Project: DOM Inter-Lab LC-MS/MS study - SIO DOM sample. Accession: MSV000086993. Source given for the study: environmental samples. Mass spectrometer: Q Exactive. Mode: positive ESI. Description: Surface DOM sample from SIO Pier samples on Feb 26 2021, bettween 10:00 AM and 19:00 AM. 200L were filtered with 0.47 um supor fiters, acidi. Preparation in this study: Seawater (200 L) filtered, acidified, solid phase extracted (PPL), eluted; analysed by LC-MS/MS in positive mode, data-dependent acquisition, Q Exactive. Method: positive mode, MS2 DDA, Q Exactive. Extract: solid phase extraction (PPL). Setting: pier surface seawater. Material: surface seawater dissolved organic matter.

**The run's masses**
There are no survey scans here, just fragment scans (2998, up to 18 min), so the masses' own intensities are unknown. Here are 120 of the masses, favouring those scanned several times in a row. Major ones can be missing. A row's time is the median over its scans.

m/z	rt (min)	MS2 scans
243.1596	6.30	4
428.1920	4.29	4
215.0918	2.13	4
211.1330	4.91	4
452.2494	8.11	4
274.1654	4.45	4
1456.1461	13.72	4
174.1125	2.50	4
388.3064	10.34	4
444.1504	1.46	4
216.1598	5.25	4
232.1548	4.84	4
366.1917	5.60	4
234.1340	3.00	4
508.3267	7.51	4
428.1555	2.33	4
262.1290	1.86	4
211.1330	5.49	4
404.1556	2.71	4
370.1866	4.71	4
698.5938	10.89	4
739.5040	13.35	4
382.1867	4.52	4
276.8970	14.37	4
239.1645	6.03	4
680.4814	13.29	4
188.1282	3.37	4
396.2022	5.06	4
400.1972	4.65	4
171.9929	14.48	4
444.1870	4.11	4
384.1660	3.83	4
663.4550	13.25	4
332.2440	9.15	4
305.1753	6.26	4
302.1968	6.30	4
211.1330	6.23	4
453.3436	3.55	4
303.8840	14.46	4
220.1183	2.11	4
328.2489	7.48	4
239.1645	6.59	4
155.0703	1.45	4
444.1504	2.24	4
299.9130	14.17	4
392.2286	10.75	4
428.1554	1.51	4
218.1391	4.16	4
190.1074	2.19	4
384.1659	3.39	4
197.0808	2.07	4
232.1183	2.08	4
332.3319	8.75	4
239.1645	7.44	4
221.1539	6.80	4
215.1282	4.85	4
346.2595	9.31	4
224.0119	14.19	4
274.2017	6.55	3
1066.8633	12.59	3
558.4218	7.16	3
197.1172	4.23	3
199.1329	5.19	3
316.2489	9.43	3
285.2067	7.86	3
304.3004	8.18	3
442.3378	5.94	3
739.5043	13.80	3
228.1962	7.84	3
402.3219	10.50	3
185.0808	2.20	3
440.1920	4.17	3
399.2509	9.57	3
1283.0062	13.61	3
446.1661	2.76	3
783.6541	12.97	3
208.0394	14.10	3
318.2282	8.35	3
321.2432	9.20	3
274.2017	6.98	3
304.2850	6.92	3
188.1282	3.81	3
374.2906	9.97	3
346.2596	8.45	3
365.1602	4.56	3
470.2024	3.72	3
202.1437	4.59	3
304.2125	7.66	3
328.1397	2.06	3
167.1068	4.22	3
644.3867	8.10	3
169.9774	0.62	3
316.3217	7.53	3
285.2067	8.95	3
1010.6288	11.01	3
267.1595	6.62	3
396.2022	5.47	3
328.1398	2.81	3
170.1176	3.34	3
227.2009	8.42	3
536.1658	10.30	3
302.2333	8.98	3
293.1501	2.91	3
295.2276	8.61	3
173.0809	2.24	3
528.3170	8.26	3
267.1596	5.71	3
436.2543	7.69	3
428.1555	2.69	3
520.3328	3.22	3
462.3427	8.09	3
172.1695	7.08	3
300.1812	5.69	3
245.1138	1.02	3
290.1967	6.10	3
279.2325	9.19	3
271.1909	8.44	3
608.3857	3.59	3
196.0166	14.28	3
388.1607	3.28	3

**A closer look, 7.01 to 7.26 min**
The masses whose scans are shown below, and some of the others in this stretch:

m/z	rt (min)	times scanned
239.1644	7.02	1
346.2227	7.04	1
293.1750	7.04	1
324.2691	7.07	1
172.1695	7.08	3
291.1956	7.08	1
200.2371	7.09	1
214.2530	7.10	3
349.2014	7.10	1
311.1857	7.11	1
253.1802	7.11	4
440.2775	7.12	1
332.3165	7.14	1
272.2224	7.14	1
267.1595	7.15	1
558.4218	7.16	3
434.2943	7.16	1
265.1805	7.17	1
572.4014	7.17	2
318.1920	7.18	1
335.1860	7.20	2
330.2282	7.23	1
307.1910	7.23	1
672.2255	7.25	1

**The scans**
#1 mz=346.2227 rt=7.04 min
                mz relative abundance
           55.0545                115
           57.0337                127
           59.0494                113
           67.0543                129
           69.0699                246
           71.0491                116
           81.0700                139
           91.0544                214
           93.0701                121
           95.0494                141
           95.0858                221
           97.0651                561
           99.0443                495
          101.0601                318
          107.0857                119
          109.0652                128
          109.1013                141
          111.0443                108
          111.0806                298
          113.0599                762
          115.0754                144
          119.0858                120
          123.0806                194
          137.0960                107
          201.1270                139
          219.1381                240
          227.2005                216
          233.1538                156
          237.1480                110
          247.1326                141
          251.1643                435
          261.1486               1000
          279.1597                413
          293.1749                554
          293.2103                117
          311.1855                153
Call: C17H32NO6+; most likely C17H28O6 as [M+NH4]+. No structure assigned. Confidence 0.98.
Annotated peaks:
311.1855 C17H27O5+ (H2O + NH3 lost)
293.1749 C17H25O4+ (2 H2O + NH3 lost)
279.1597 C16H23O4+
261.1486 C16H21O3+
251.1643 C15H23O3+
247.1326 C15H19O3+
237.1480 C14H21O3+
233.1538 C15H21O2+
227.2005 C14H27O2+
219.1381 C14H19O2+
201.1270 C14H17O+
137.0960 C9H13O+
119.0858 C9H11+
115.0754 C6H11O2+
113.0599 C6H9O2+
111.0806 C7H11O+
111.0443 C6H7O2+
109.1013 C8H13+
109.0652 C7H9O+
107.0857 C8H11+
101.0601 C5H9O2+
99.0443 C5H7O2+
97.0651 C6H9O+
95.0858 C7H11+
95.0494 C6H7O+
93.0701 C7H9+
91.0544 C7H7+
81.0700 C6H9+
71.0491 C4H7O+
69.0699 C5H9+
67.0543 C5H7+
59.0494 C3H7O+
57.0337 C3H5O+
55.0545 C4H7+

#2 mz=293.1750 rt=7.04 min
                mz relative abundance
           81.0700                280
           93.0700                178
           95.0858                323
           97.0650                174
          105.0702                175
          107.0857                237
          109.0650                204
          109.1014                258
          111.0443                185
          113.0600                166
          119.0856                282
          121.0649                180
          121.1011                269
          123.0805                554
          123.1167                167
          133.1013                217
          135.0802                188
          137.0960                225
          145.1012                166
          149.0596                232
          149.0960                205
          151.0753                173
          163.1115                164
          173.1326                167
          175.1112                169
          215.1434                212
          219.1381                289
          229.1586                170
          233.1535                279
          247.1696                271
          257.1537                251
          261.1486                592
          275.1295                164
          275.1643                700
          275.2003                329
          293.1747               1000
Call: Appears at about the same time as scan 1, and together they fit one molecule, C17H28O6, as [M+NH4]+ there and [M+H-2H2O]+ here. The ion is then C17H25O4+.
Annotated peaks:
293.1747 C17H25O4+ precursor
275.1643 C17H23O3+ (H2O lost)
261.1486 C16H21O3+ (CH4O lost)
257.1537 C17H21O2+ (2 H2O lost)
247.1696 C16H23O2+ (CH2O2 lost)
233.1535 C15H21O2+ (C2H4O2 lost)
229.1586 C16H21O+ (CH2O2 + H2O lost)
219.1381 C14H19O2+ (C3H6O2 lost)
215.1434 C15H19O+ (C2H6O3 lost)
175.1112 C12H15O+
173.1326 C13H17+
163.1115 C11H15O+
151.0753 C9H11O2+
149.0960 C10H13O+
149.0596 C9H9O2+
145.1012 C11H13+
137.0960 C9H13O+
135.0802 C9H11O+
133.1013 C10H13+
123.1167 C9H15+
121.0649 C8H9O+
119.0856 C9H11+
113.0600 C6H9O2+
111.0443 C6H7O2+
109.1014 C8H13+
109.0650 C7H9O+
107.0857 C8H11+
105.0702 C8H9+
97.0650 C6H9O+
95.0858 C7H11+
93.0700 C7H9+
81.0700 C6H9+

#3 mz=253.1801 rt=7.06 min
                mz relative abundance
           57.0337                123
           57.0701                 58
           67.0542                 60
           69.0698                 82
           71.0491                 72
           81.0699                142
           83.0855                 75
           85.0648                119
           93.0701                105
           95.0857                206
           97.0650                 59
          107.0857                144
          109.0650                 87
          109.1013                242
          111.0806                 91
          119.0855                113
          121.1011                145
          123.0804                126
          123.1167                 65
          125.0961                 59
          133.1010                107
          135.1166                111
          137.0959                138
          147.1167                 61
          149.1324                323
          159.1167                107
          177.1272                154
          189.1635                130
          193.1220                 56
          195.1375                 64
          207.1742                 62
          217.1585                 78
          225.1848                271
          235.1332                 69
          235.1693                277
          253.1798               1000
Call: Composition C15H25O3+; not identified further. Confidence 1.00.
Annotated peaks:
253.1798 C15H25O3+ precursor
235.1693 C15H23O2+ (H2O lost)
225.1848 C14H25O2+ (CO lost)
217.1585 C15H21O+ (2 H2O lost)
207.1742 C14H23O+ (CH2O2 lost)
195.1375 C12H19O2+ (C3H6O lost)
193.1220 C12H17O2+ (C3H8O lost)
189.1635 C14H21+ (CH2O2 + H2O lost)
177.1272 C12H17O+ (C3H8O2 lost)
159.1167 C12H15+
149.1324 C11H17+
147.1167 C11H15+
137.0959 C9H13O+
135.1166 C10H15+
133.1010 C10H13+
125.0961 C8H13O+
123.1167 C9H15+
119.0855 C9H11+
111.0806 C7H11O+
109.1013 C8H13+
109.0650 C7H9O+
107.0857 C8H11+
97.0650 C6H9O+
95.0857 C7H11+
93.0701 C7H9+
85.0648 C5H9O+
83.0855 C6H11+
81.0699 C6H9+
71.0491 C4H7O+
69.0698 C5H9+
67.0542 C5H7+
57.0701 C4H9+
57.0337 C3H5O+

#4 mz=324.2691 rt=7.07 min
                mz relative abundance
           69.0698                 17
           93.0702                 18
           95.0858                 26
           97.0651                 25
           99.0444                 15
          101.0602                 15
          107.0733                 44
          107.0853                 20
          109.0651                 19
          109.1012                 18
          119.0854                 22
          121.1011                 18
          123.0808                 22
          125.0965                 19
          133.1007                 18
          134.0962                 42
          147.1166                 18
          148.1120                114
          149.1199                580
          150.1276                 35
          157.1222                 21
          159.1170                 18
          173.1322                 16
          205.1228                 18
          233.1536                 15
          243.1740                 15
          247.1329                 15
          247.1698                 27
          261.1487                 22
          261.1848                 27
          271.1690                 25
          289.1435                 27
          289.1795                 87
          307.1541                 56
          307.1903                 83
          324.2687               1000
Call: Formula candidates: C23H34N+ 0.52. Under C23H34N+: peaks explained: 150.1276 C10H16N+, 148.1120 C10H14N+, 134.0962 C9H12N+, 95.0858 C7H11+. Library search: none.

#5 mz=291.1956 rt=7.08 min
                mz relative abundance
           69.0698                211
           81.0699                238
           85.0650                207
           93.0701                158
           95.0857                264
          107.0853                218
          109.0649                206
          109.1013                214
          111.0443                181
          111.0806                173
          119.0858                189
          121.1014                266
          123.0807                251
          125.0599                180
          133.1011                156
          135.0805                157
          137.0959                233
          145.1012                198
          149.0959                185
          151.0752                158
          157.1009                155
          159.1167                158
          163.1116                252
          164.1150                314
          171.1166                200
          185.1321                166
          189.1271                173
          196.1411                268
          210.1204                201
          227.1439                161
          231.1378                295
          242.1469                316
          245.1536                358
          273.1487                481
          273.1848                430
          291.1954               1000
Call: Composition C18H27O3+; not identified further. Confidence 1.00.
Annotated peaks:
291.1954 C18H27O3+ precursor
273.1848 C18H25O2+ (H2O lost)
245.1536 C16H21O2+ (C2H6O lost)
231.1378 C15H19O2+ (C3H8O lost)
227.1439 C16H19O+
189.1271 C13H17O+
185.1321 C14H17+
171.1166 C13H15+
163.1116 C11H15O+
159.1167 C12H15+
157.1009 C12H13+
151.0752 C9H11O2+
149.0959 C10H13O+
145.1012 C11H13+
137.0959 C9H13O+
135.0805 C9H11O+
133.1011 C10H13+
125.0599 C7H9O2+
119.0858 C9H11+
111.0806 C7H11O+
111.0443 C6H7O2+
109.1013 C8H13+
109.0649 C7H9O+
107.0853 C8H11+
95.0857 C7H11+
93.0701 C7H9+
85.0650 C5H9O+
81.0699 C6H9+
69.0698 C5H9+

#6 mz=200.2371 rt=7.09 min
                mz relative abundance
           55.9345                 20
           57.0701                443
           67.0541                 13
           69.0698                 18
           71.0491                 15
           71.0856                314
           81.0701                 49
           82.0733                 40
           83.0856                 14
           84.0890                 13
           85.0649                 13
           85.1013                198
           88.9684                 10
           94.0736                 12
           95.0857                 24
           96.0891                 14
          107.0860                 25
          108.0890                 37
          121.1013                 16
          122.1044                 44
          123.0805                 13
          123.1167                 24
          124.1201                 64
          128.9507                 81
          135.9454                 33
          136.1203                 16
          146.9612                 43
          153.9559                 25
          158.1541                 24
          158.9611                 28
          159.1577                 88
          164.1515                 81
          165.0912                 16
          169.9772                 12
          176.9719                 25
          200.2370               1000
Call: Low-mass fragments fit 85.1013 C6H13+, 71.0856 C5H11+, 57.0701 C4H9+. Formula candidates: C13H30N+ 0.43. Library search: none.

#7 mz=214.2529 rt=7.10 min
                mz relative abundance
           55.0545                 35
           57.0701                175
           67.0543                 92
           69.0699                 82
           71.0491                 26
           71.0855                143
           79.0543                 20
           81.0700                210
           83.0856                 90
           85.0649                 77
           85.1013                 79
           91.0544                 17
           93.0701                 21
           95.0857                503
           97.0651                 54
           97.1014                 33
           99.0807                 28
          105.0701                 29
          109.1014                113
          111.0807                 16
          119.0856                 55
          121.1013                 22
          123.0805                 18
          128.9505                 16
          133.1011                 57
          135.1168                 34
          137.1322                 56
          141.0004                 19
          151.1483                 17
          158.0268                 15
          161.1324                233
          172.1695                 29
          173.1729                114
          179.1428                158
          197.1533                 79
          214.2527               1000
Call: Best ion formula, uncertain: C14H32N+.

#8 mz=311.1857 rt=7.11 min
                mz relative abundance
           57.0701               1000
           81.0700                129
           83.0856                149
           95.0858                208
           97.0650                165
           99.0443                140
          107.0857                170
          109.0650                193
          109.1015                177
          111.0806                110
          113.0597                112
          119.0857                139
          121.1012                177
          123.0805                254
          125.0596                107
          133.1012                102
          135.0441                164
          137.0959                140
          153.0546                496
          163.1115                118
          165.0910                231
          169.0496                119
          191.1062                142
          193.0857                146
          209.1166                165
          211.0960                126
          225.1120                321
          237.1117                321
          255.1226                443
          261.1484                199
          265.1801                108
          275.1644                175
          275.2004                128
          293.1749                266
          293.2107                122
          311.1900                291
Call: Appears at about the same time as scan 1, and the two masses fit one molecule, C17H28O6, as [M+NH4]+ there and [M+H-H2O]+ here. So this ion is probably C17H27O5+.
Annotated peaks:
293.1749 C17H25O4+ (H2O lost)
275.1644 C17H23O3+ (2 H2O lost)
265.1801 C16H25O3+ (CH2O2 lost)
261.1484 C16H21O3+
255.1226 C13H19O5+ (C4H8 lost)
237.1117 C13H17O4+ (C4H10O lost)
225.1120 C12H17O4+ (C5H10O lost)
211.0960 C11H15O4+
209.1166 C12H17O3+
193.0857 C11H13O3+
191.1062 C12H15O2+
169.0496 C8H9O4+
165.0910 C10H13O2+
163.1115 C11H15O+
153.0546 C8H9O3+
137.0959 C9H13O+
135.0441 C8H7O2+
133.1012 C10H13+
125.0596 C7H9O2+
119.0857 C9H11+
113.0597 C6H9O2+
111.0806 C7H11O+
109.1015 C8H13+
109.0650 C7H9O+
107.0857 C8H11+
99.0443 C5H7O2+
97.0650 C6H9O+
95.0858 C7H11+
83.0856 C6H11+
81.0700 C6H9+
57.0701 C4H9+

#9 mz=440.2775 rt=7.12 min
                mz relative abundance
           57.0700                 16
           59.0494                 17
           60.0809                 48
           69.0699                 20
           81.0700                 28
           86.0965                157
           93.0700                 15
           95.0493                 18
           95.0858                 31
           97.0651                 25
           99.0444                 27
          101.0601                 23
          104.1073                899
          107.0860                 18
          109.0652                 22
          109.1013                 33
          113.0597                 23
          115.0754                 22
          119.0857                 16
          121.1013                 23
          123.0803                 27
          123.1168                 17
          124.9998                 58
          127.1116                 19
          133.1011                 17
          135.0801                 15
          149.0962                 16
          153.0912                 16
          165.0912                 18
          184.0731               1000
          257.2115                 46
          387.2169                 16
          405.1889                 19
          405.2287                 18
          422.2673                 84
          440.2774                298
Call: Level 3: LPC 12:0 | C20H42NO7P | [M+H]+.
Annotated peaks:
440.2774 C20H43NO7P+ precursor
422.2673 C20H41NO6P+ (H2O lost)
257.2115 C15H29O3+
184.0731 C5H15NO4P+
124.9998 C2H6O4P+
104.1073 C5H14NO+
86.0965 C5H12N+
60.0809 C3H10N+

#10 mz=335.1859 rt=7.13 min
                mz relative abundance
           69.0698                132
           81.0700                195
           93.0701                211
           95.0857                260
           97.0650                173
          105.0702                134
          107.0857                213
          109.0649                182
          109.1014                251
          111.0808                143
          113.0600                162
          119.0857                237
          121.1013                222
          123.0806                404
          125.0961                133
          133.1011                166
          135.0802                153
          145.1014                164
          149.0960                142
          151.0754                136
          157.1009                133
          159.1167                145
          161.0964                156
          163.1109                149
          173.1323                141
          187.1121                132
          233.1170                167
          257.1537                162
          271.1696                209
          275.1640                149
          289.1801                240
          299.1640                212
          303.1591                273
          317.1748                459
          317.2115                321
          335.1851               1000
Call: Composition C19H27O5+; not identified further. Confidence 1.00.
Annotated peaks:
335.1851 C19H27O5+ precursor
317.1748 C19H25O4+ (H2O lost)
303.1591 C18H23O4+ (CH4O lost)
299.1640 C19H23O3+ (2 H2O lost)
289.1801 C18H25O3+ (CH2O2 lost)
275.1640 C17H23O3+ (C2H4O2 lost)
271.1696 C18H23O2+ (CH2O2 + H2O lost)
257.1537 C17H21O2+ (C2H6O3 lost)
233.1170 C14H17O3+
187.1121 C13H15O+
173.1323 C13H17+
163.1109 C11H15O+
161.0964 C11H13O+
159.1167 C12H15+
157.1009 C12H13+
151.0754 C9H11O2+
149.0960 C10H13O+
145.1014 C11H13+
135.0802 C9H11O+
133.1011 C10H13+
125.0961 C8H13O+
119.0857 C9H11+
113.0600 C6H9O2+
111.0808 C7H11O+
109.1014 C8H13+
109.0649 C7H9O+
107.0857 C8H11+
105.0702 C8H9+
97.0650 C6H9O+
95.0857 C7H11+
93.0701 C7H9+
81.0700 C6H9+
69.0698 C5H9+

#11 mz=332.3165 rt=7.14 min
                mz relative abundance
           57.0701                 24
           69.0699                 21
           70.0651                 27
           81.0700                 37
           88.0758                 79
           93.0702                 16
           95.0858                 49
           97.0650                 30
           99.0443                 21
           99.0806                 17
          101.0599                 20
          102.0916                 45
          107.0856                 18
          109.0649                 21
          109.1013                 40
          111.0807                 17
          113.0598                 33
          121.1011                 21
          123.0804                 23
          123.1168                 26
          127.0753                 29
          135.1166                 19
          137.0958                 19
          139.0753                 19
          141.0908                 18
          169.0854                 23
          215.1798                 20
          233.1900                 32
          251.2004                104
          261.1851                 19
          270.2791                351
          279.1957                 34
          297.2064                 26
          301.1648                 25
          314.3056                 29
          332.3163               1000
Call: Composition C19H42NO3+; not identified further. Confidence 0.97.
Annotated peaks:
332.3163 C19H42NO3+ precursor
314.3056 C19H40NO2+ (H2O lost)
270.2791 C17H36NO+ (C2H6O2 lost)
141.0908 C8H13O2+
137.0958 C9H13O+
135.1166 C10H15+
127.0753 C7H11O2+
123.1168 C9H15+
113.0598 C6H9O2+
111.0807 C7H11O+
109.1013 C8H13+
109.0649 C7H9O+
107.0856 C8H11+
101.0599 C5H9O2+
99.0806 C6H11O+
99.0443 C5H7O2+
97.0650 C6H9O+
95.0858 C7H11+
93.0702 C7H9+
81.0700 C6H9+
69.0699 C5H9+
57.0701 C4H9+

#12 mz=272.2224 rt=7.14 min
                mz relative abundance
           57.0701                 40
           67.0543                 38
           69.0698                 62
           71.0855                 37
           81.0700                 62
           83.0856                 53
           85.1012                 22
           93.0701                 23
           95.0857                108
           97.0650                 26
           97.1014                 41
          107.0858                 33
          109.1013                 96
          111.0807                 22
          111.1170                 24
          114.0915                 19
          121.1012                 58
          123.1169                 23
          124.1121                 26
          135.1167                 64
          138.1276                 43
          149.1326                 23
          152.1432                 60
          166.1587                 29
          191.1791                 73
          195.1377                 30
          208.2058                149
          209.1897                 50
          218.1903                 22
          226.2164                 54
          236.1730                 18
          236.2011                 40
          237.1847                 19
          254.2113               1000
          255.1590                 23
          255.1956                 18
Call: C15H30NO3+; most likely C15H29NO3 as [M+H]+. No structure assigned. Confidence 0.98.
Annotated peaks:
254.2113 C15H28NO2+ (H2O lost)
226.2164 C14H28NO+ (CH2O2 lost)
209.1897 C14H25O+ (CH5NO2 lost)
208.2058 C14H26N+ (CH2O2 + H2O lost)
191.1791 C14H23+
152.1432 C10H18N+
138.1276 C9H16N+
135.1167 C10H15+
109.1013 C8H13+
97.1014 C7H13+
95.0857 C7H11+
83.0856 C6H11+
81.0700 C6H9+
69.0698 C5H9+
Possible structures for C15H29NO3 [M+H]+ (probability):
15-amino-15-oxopentadecanoic acid, NC(=O)CCCCCCCCCCCCCC(=O)O (in silico) (0.16)
not listed (0.84)

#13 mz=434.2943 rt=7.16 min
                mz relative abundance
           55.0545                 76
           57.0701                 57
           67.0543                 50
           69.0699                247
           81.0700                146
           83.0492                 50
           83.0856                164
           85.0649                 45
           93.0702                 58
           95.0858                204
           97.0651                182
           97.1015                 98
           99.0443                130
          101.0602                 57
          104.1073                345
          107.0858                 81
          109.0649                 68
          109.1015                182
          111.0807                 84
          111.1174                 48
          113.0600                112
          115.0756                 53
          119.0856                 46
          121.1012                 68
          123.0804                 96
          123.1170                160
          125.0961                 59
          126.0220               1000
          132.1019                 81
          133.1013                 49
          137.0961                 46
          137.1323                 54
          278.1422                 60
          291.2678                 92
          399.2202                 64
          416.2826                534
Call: Tentatively the lipid FA 20:1;O amide of taurine (C22H43NO5S, [M+H]+). Confidence 0.75.
Annotated peaks:
416.2826 C22H42NO4S+ (H2O lost)
291.2678 C20H35O+
278.1422 C12H24NO4S+
137.1323 C10H17+
137.0961 C9H13O+
133.1013 C10H13+
132.1019 C6H14NO2+
126.0220 C2H8NO3S+
125.0961 C8H13O+
123.1170 C9H15+
119.0856 C9H11+
115.0756 C6H11O2+
113.0600 C6H9O2+
111.1174 C8H15+
111.0807 C7H11O+
109.1015 C8H13+
109.0649 C7H9O+
107.0858 C8H11+
104.1073 C5H14NO+
101.0602 C5H9O2+
99.0443 C5H7O2+
97.1015 C7H13+
97.0651 C6H9O+
95.0858 C7H11+
93.0702 C7H9+
85.0649 C5H9O+
83.0856 C6H11+
83.0492 C5H7O+
81.0700 C6H9+
69.0699 C5H9+
67.0543 C5H7+
57.0701 C4H9+
55.0545 C4H7+

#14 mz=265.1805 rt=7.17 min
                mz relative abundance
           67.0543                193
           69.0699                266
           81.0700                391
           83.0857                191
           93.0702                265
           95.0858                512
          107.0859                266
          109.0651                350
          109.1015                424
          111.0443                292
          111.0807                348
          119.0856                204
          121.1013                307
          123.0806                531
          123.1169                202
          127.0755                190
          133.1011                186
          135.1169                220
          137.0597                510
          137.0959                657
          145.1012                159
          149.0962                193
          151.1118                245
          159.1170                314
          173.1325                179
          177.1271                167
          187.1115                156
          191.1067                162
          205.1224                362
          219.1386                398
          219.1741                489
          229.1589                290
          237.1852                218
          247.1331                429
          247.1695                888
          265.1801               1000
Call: Composition C16H25O3+; not identified further. Confidence 0.99.
Annotated peaks:
265.1801 C16H25O3+ precursor
247.1695 C16H23O2+ (H2O lost)
237.1852 C15H25O2+ (CO lost)
229.1589 C16H21O+ (2 H2O lost)
219.1741 C15H23O+ (CH2O2 lost)
219.1386 C14H19O2+ (C2H6O lost)
205.1224 C13H17O2+ (C3H8O lost)
191.1067 C12H15O2+ (C4H10O lost)
187.1115 C13H15O+
177.1271 C12H17O+ (C4H8O2 lost)
173.1325 C13H17+ (C3H8O3 lost)
159.1170 C12H15+
151.1118 C10H15O+
149.0962 C10H13O+
145.1012 C11H13+
137.0959 C9H13O+
137.0597 C8H9O2+
135.1169 C10H15+
133.1011 C10H13+
127.0755 C7H11O2+
123.1169 C9H15+
119.0856 C9H11+
111.0807 C7H11O+
111.0443 C6H7O2+
109.1015 C8H13+
109.0651 C7H9O+
107.0859 C8H11+
95.0858 C7H11+
93.0702 C7H9+
83.0857 C6H11+
81.0700 C6H9+
69.0699 C5H9+
67.0543 C5H7+

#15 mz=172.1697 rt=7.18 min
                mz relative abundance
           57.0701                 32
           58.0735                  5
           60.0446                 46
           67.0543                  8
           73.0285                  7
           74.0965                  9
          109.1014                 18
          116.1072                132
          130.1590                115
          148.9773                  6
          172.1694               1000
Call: [M+H]+ of C10H21NO, probably N,N-Dibutylacetamide, CCCCN(CCCC)C(C)=O. Confidence 0.71.
Annotated peaks:
172.1694 C10H22NO+ precursor
130.1590 C8H20N+ (C2H2O lost)
116.1072 C6H14NO+ (C4H8 lost)
109.1014 C8H13+
74.0965 C4H12N+ (C6H10O lost)
67.0543 C5H7+
60.0446 C2H6NO+
57.0701 C4H9+
Possible structures for C10H21NO [M+H]+ (probability):
N,N-Dibutylacetamide, CCCCN(CCCC)C(C)=O (0.71)
not listed (0.29)

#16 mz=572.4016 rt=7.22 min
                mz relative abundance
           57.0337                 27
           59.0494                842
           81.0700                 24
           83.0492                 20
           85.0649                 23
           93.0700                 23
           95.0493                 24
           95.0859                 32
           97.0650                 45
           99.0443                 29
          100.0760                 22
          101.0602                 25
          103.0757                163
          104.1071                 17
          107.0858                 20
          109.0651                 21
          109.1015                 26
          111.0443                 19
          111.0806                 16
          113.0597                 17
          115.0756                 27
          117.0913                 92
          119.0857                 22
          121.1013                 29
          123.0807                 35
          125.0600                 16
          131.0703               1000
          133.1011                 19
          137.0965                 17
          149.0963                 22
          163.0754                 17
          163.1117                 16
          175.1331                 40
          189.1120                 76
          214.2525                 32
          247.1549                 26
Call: C27H58NO11+; most likely C27H54O11 as [M+NH4]+. No structure assigned. Confidence 0.95.
Annotated peaks:
189.1120 C9H17O4+
175.1331 C9H19O3+
131.0703 C6H11O3+
117.0913 C6H13O2+
103.0757 C5H11O2+
97.0650 C6H9O+
59.0494 C3H7O+
Possible structures for C27H54O11 [M+NH4]+ (probability):
CC(O)COC(C)COC(C)COC(C)COC(C)COC(C)COC(C)COC(C)COC(C)C(=O)O (in silico) (0.10)
CC(O)COC(C)COC(C)COC(C)C(=O)OC(C)COC(C)COC(C)COC(C)COC(C)CO (0.08)
CC(O)COC(C)COC(C)COC(C)COC(C)COC(C)COC(C)COC(C)COCCC(=O)O (0.07)
not listed (0.75)

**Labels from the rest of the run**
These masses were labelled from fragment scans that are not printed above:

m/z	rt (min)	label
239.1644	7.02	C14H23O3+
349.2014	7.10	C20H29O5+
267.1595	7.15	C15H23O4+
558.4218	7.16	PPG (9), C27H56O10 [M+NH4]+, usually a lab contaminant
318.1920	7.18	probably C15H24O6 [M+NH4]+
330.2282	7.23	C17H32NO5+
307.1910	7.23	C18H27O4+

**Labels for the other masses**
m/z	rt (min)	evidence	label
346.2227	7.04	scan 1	probably C17H28O6 [M+NH4]+
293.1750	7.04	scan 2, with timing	probably [M+H-2H2O]+ of the molecule that gives 346.2227 (C17H28O6)
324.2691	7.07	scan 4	no label
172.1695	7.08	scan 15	likely N,N-Dibutylacetamide, C10H21NO [M+H]+, usually a lab contaminant
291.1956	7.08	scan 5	C18H27O3+
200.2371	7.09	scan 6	no label
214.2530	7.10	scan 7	tentatively C14H32N+
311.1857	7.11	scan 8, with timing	probably [M+H-H2O]+ of the molecule that gives 346.2227 (C17H28O6)
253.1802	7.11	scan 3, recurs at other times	C15H25O3+ (perhaps background, or a peak's tail)
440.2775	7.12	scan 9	LPC 12:0, C20H42NO7P [M+H]+
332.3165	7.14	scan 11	C19H42NO3+
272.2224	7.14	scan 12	probably C15H29NO3 [M+H]+
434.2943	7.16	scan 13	tentatively FA 20:1;O amide of taurine, C22H43NO5S [M+H]+
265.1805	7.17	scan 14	C16H25O3+
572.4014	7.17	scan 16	probably C27H54O11 [M+NH4]+
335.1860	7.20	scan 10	C19H27O5+
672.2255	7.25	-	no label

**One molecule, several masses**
- At 7.04 min, 3 masses probably come from one molecule, C17H28O6: 346.2227 [M+NH4]+, 311.1857 [M+H-H2O]+ and 293.1750 [M+H-2H2O]+.